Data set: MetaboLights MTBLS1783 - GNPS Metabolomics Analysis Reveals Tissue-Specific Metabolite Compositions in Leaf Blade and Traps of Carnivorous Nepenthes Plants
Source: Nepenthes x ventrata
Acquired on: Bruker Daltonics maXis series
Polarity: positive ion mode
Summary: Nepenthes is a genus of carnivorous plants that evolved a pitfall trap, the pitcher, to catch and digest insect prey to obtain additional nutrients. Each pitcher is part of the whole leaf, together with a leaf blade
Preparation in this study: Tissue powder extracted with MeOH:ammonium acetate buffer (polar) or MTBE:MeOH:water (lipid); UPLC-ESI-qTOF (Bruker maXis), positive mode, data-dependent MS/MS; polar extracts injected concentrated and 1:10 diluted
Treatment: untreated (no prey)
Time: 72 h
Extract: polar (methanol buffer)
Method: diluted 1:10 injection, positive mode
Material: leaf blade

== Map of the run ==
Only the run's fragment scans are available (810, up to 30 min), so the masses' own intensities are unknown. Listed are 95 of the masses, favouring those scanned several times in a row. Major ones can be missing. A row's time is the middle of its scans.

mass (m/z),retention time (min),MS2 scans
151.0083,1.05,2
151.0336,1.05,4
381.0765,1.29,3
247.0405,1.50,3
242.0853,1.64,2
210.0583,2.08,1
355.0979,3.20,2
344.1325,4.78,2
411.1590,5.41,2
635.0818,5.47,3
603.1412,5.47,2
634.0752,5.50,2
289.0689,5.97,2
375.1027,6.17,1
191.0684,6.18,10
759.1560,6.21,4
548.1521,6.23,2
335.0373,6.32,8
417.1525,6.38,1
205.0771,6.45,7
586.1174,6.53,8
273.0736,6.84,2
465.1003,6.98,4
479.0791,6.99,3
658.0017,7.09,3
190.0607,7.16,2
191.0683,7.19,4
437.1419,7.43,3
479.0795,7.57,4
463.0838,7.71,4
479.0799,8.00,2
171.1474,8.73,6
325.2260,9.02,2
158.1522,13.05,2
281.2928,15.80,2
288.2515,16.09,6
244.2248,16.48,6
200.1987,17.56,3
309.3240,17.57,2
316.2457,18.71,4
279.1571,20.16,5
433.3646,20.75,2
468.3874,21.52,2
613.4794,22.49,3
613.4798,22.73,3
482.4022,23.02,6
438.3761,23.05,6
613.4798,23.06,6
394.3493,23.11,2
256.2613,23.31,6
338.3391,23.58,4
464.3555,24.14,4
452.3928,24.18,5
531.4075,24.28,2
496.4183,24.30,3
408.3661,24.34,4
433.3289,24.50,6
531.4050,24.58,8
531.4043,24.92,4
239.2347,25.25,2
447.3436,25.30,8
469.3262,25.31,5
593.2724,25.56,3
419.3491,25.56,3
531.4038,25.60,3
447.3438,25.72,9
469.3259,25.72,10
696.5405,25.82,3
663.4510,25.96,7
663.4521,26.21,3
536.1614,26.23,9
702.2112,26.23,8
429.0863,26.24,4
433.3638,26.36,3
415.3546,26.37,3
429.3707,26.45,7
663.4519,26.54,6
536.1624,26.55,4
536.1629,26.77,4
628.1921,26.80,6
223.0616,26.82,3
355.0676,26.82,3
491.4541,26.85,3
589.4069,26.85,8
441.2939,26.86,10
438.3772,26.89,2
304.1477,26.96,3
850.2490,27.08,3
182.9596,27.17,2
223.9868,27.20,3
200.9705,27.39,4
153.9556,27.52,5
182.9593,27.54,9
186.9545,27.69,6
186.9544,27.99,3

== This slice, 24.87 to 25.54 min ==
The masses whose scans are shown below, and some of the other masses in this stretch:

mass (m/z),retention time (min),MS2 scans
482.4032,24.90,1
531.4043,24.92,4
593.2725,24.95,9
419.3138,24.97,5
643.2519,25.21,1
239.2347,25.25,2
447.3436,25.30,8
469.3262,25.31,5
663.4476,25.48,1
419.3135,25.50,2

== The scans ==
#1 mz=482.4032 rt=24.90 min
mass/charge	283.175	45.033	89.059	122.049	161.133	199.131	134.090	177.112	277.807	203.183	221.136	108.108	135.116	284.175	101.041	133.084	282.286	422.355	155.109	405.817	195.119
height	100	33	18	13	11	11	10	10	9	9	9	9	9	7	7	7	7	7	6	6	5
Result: Tentative composition C25H56NO7+. The call may need more than this one scan.
Chance of each structure for C25H52O7 [M+NH4]+: CCCCCCCCCCCCCOCCOCCOCCOCCOCCOCCO (16%); CCCCCCCCCCCC(C)OCCOCCOCCOCCOCCOCCO (in silico) (6%); none of these (78%)
Annotated peaks: 283.175 C12H27O7+; 199.131 C11H19O3+; 161.133 C12H17+; 135.116 C10H15+; 45.033 C2H5O+

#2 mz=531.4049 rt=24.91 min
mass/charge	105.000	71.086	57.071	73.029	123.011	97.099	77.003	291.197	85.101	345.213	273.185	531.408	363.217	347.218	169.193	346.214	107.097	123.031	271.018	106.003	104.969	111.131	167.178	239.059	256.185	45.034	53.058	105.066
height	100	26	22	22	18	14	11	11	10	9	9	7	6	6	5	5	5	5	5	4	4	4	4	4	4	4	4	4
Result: C30H58O5S, [M+H]+: CCCCCCCCCCCCOC(=O)CCSCCC(=O)OCCCCCCC(O)CCCCC or an isomer (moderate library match). The spectrum does not place double bonds or branches.
Annotated peaks: 531.408 precursor; 363.217 C18H35O5S+; 291.197 C15H31O3S+; 273.185 C18H25O2+; 167.178 C12H23+; 123.011 C3H7O3S+; 105.000 C3H5O2S+; 85.101 C6H13+; 73.029 C3H5O2+; 71.086 C5H11+

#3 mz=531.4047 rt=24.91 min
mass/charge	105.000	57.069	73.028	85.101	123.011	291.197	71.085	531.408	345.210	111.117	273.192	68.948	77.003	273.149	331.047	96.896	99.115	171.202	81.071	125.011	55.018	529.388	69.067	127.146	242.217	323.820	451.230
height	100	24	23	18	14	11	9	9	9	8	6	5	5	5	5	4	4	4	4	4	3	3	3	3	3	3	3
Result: [M+H]+ of C30H58O5S; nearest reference CCCCCCCCCCCCOC(=O)CCSCCC(=O)OCCCCCCC(O)CCCCC, or a close isomer. Branching and double-bond position are not determined by this spectrum. (Organic acids and derivatives / Carboxylic acids and derivatives).
Annotated peaks: 531.408 precursor; 345.210 C18H33O4S+; 291.197 C15H31O3S+; 123.011 C3H7O3S+; 111.117 C8H15+; 105.000 C3H5O2S+; 99.115 C7H15+; 85.101 C6H13+; 73.028 C3H5O2+; 71.085 C5H11+

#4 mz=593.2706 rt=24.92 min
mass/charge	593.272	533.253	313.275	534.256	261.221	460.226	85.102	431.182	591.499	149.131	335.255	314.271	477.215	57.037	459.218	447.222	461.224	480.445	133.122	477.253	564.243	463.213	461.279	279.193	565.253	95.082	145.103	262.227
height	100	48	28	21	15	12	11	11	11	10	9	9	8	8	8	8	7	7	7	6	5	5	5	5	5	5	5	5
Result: Tentative composition C35H37N4O5+. A better scan would help confirm this.
Annotated peaks: 593.272 precursor; 565.253 C34H35N3O5+•; 533.253 C33H33N4O3+; 477.253 C32H33N2O2+; 461.224 C31H29N2O2+; 460.226 C32H30NO2+; 431.182 C27H27O5+; 149.131 C11H17+; 133.122 C7H17O2+; 85.102 C6H13+

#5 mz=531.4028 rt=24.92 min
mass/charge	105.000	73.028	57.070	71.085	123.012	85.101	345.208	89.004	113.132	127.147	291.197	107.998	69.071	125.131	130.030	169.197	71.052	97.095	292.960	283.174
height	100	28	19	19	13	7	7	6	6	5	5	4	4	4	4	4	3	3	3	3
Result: C30H58O5S, [M+H]+: CCCCCCCCCCCCOC(=O)CCSCCC(=O)OCCCCCCC(O)CCCCC or an isomer (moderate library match). Branching and double-bond position are not determined by this spectrum.
Annotated peaks: 345.208 C18H33O4S+; 127.147 C9H19+; 125.131 C9H17+; 123.012 C3H7O3S+; 113.132 C8H17+; 105.000 C3H5O2S+; 85.101 C6H13+; 73.028 C3H5O2+; 71.085 C5H11+

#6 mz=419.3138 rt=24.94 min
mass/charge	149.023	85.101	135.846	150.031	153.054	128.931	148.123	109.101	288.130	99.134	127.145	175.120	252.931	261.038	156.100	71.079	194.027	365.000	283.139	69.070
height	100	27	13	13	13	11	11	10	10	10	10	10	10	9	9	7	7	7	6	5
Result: C26H43O4+; most likely C26H42O4 as [M+H]+. No structure assigned. Class: Benzene and substituted derivatives.
Chance of each structure for C26H42O4 [M+H]+: Diisononyl phthalate, CC(C)CCCCCCOC(=O)c1ccccc1C(=O)OCCCCCCC(C)C (13%); Octyl decyl phthalate, CCCCCCCCCCOC(=O)c1ccccc1C(=O)OCCCCCCCC (4%); none of these (83%)
Annotated peaks: 153.054 C8H9O3+; 150.031 C8H6O3+•; 149.023 C8H5O3+; 148.123 C11H16+•; 109.101 C8H13+; 85.101 C6H13+; 69.070 C5H9+

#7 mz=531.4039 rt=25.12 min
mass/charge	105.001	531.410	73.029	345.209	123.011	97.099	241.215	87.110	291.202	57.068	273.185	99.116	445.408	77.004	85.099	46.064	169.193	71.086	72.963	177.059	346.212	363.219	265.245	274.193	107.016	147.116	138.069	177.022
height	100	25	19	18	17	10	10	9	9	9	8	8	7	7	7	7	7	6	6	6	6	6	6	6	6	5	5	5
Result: C30H59O5S+; most likely C30H58O5S as [M+H]+. No structure assigned. Class: Carboxylic acids and derivatives.
Annotated peaks: 531.410 precursor; 445.408 C27H57O2S+; 363.219 C18H35O5S+; 345.209 C18H33O4S+; 273.185 C18H25O2+; 241.215 C15H29O2+; 177.059 C7H13O3S+; 177.022 C6H9O4S+; 147.116 C11H15+; 123.011 C3H7O3S+; 107.016 C3H7O2S+; 105.001 C3H5O2S+; 99.116 C7H15+; 73.029 C3H5O2+; 71.086 C5H11+

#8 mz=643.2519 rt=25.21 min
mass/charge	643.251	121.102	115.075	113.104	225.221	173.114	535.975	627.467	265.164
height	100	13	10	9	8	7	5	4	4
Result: Tentative composition C36H36N4NaO6+. This ion alone may not settle the call.

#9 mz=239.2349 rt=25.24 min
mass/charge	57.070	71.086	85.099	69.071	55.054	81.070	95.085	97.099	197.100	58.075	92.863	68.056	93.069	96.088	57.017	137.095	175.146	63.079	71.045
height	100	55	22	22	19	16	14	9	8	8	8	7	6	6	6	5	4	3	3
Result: The ion is C16H31O+. Class: Fatty Acyls.
Chance of each structure for C16H32O2 [M+H-H2O]+: Palmitic acid, CCCCCCCCCCCCCCCC(=O)O (13%); CCCCCCCCCCCC(=O)CCC(C)O (in silico) (7%); 1-hydroxyhexadecan-4-one, CCCCCCCCCCCCC(=O)CCCO (7%); 1-hydroxyhexadecan-5-one, CCCCCCCCCCCC(=O)CCCCO (6%); CCCCCCCCCCCCC(=O)CC(C)O (in silico) (3%); none of these (64%)
Annotated peaks: 95.085 C7H11+; 93.069 C7H9+; 81.070 C6H9+; 71.086 C5H11+; 69.071 C5H9+; 57.070 C4H9+; 55.054 C4H7+

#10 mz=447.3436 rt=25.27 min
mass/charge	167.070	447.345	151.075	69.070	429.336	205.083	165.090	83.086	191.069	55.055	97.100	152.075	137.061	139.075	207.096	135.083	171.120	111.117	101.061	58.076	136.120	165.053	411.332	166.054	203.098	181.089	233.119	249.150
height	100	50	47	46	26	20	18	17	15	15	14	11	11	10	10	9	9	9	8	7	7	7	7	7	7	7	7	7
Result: Tentative composition C28H47O4+.
Annotated peaks: 447.345 precursor; 429.336 C28H45O3+; 191.069 C11H11O3+; 167.070 C9H11O3+; 165.090 C10H13O2+; 165.053 C9H9O3+; 151.075 C9H11O2+; 139.075 C8H11O2+; 111.117 C8H15+; 101.061 C5H9O2+; 97.100 C7H13+; 83.086 C6H11+; 69.070 C5H9+; 55.055 C4H7+

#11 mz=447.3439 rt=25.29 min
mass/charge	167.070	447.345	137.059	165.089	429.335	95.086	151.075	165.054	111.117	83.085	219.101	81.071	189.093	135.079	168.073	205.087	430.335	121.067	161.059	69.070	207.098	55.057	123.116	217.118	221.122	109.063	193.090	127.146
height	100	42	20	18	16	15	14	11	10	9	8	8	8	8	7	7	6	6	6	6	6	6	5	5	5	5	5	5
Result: The ion is C28H47O4+.
Annotated peaks: 447.345 precursor; 429.335 C28H45O3+; 219.101 C13H15O3+; 167.070 C9H11O3+; 165.089 C10H13O2+; 165.054 C9H9O3+; 161.059 C10H9O2+; 151.075 C9H11O2+; 137.059 C8H9O2+; 135.079 C9H11O+; 123.116 C9H15+; 111.117 C8H15+; 95.086 C7H11+; 83.085 C6H11+; 69.070 C5H9+

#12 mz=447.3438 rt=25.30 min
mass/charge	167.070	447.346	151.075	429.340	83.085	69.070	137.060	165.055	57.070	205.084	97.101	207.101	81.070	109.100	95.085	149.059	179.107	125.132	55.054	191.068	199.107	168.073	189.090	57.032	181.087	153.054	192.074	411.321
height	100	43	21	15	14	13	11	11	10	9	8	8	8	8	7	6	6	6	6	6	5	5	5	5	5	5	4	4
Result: The ion is C28H47O4+.
Annotated peaks: 447.346 precursor; 207.101 C12H15O3+; 205.084 C12H13O3+; 189.090 C12H13O2+; 181.087 C10H13O3+; 179.107 C11H15O2+; 167.070 C9H11O3+; 165.055 C9H9O3+; 153.054 C8H9O3+; 151.075 C9H11O2+; 149.059 C9H9O2+; 137.060 C8H9O2+; 125.132 C9H17+; 109.100 C8H13+; 97.101 C7H13+; 95.085 C7H11+; 83.085 C6H11+; 81.070 C6H9+; 69.070 C5H9+; 57.070 C4H9+; 57.032 C3H5O+; 55.054 C4H7+

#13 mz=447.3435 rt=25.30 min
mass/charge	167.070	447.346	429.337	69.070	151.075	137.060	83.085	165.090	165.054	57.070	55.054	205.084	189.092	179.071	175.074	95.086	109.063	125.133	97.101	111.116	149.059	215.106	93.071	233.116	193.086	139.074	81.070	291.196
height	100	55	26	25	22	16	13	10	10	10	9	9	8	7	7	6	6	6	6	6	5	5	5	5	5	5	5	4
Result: The ion is C28H47O4+.
Annotated peaks: 447.346 precursor; 429.337 C28H45O3+; 291.196 C18H27O3+; 233.116 C14H17O3+; 215.106 C14H15O2+; 205.084 C12H13O3+; 193.086 C11H13O3+; 189.092 C12H13O2+; 179.071 C10H11O3+; 175.074 C11H11O2+; 167.070 C9H11O3+; 165.090 C10H13O2+; 165.054 C9H9O3+; 151.075 C9H11O2+; 149.059 C9H9O2+; 139.074 C8H11O2+; 137.060 C8H9O2+; 125.133 C9H17+; 111.116 C8H15+; 97.101 C7H13+; 95.086 C7H11+; 83.085 C6H11+; 81.070 C6H9+; 69.070 C5H9+; 57.070 C4H9+; 55.054 C4H7+

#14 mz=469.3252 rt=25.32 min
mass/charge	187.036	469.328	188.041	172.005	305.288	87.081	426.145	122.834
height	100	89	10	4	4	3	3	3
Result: Tentative composition C30H45O4+. A better scan would help confirm this. Much of the strong signal is not assigned to this ion.

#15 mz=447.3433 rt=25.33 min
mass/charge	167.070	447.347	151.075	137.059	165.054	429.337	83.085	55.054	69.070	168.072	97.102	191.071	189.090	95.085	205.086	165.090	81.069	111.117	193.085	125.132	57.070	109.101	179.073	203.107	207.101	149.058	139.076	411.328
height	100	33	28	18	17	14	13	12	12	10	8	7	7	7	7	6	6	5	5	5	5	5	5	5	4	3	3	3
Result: The ion is C28H47O4+.
Annotated peaks: 447.347 precursor; 429.337 C28H45O3+; 205.086 C12H13O3+; 203.107 C13H15O2+; 193.085 C11H13O3+; 191.071 C11H11O3+; 189.090 C12H13O2+; 167.070 C9H11O3+; 165.090 C10H13O2+; 165.054 C9H9O3+; 151.075 C9H11O2+; 137.059 C8H9O2+; 125.132 C9H17+; 111.117 C8H15+; 109.101 C8H13+; 97.102 C7H13+; 95.085 C7H11+; 83.085 C6H11+; 81.069 C6H9+; 69.070 C5H9+; 57.070 C4H9+; 55.054 C4H7+

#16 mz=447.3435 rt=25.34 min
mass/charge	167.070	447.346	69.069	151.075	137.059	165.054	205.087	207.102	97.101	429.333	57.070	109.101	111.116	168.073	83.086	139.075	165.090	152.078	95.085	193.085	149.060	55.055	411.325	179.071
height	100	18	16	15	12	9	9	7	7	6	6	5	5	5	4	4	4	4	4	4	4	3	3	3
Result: The ion is C28H47O4+.
Annotated peaks: 447.346 precursor; 429.333 C28H45O3+; 207.102 C12H15O3+; 205.087 C12H13O3+; 167.070 C9H11O3+; 165.090 C10H13O2+; 165.054 C9H9O3+; 151.075 C9H11O2+; 139.075 C8H11O2+; 137.059 C8H9O2+; 111.116 C8H15+; 109.101 C8H13+; 97.101 C7H13+; 83.086 C6H11+; 69.069 C5H9+; 57.070 C4H9+

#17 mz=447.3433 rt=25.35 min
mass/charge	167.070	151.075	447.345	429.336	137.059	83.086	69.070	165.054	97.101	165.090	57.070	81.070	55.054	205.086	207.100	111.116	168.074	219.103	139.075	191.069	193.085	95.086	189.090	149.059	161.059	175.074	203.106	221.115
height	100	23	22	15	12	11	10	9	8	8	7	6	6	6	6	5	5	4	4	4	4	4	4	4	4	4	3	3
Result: The ion is C28H47O4+.
Annotated peaks: 447.345 precursor; 429.336 C28H45O3+; 207.100 C12H15O3+; 205.086 C12H13O3+; 193.085 C11H13O3+; 191.069 C11H11O3+; 167.070 C9H11O3+; 165.090 C10H13O2+; 165.054 C9H9O3+; 151.075 C9H11O2+; 139.075 C8H11O2+; 137.059 C8H9O2+; 111.116 C8H15+; 97.101 C7H13+; 83.086 C6H11+; 81.070 C6H9+; 69.070 C5H9+; 57.070 C4H9+; 55.054 C4H7+

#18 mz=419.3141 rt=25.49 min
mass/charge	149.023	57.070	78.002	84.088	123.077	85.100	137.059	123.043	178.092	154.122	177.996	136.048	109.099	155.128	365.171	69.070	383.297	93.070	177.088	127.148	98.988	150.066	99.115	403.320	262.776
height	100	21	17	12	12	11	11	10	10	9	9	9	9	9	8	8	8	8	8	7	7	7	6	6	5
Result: C26H43O4+; most likely C26H42O4 as [M+H]+. No structure assigned. Class: Benzene and substituted derivatives.
Chance of each structure for C26H42O4 [M+H]+: Diisononyl phthalate, CC(C)CCCCCCOC(=O)c1ccccc1C(=O)OCCCCCCC(C)C (21%); Octyl decyl phthalate, CCCCCCCCCCOC(=O)c1ccccc1C(=O)OCCCCCCCC (4%); Bis(3,5,5-trimethylhexyl) phthalate, CC(CCOC(=O)c1ccccc1C(=O)OCCC(C)CC(C)(C)C)CC(C)(C)C (3%); none of these (72%)
Annotated peaks: 383.297 C26H39O2+; 149.023 C8H5O3+; 137.059 C8H9O2+; 127.148 C9H19+; 123.043 C7H7O2+; 93.070 C7H9+; 85.100 C6H13+; 69.070 C5H9+; 57.070 C4H9+

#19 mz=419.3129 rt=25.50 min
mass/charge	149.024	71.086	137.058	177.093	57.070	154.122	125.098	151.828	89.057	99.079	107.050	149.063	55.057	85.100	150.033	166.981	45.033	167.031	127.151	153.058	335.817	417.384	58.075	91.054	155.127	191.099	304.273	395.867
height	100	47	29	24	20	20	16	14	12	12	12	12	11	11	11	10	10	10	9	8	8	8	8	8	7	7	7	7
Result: Tentative composition C26H43O4+.
Annotated peaks: 149.024 C8H5O3+; 137.058 C8H9O2+; 107.050 C7H7O+; 91.054 C7H7+; 85.100 C6H13+; 71.086 C5H11+; 57.070 C4H9+; 45.033 C2H5O+

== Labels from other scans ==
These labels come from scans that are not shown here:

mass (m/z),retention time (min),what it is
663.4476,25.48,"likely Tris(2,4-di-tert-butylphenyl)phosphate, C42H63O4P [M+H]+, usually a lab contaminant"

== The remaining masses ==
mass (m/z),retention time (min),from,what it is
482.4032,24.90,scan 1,tentatively C25H56NO7+
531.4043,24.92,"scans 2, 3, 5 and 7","tentatively CCCCCCCCCCCCOC(=O)CCSCCC(=O)OCCCCCCC(O)CCCCC or an isomer, C30H58O5S [M+H]+, usually a lab contaminant"
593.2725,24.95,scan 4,tentatively C35H37N4O5+
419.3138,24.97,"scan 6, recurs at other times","probably C26H42O4 [M+H]+ (perhaps background, or a peak's tail)"
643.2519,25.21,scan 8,tentatively C36H36N4NaO6+
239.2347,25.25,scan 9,C16H31O+
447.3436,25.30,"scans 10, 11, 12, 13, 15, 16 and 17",tentatively C28H47O4+
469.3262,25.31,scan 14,tentatively C30H45O4+ (the spectrum may be mixed)
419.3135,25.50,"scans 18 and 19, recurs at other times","probably C26H42O4 [M+H]+ (perhaps background, or a peak's tail)"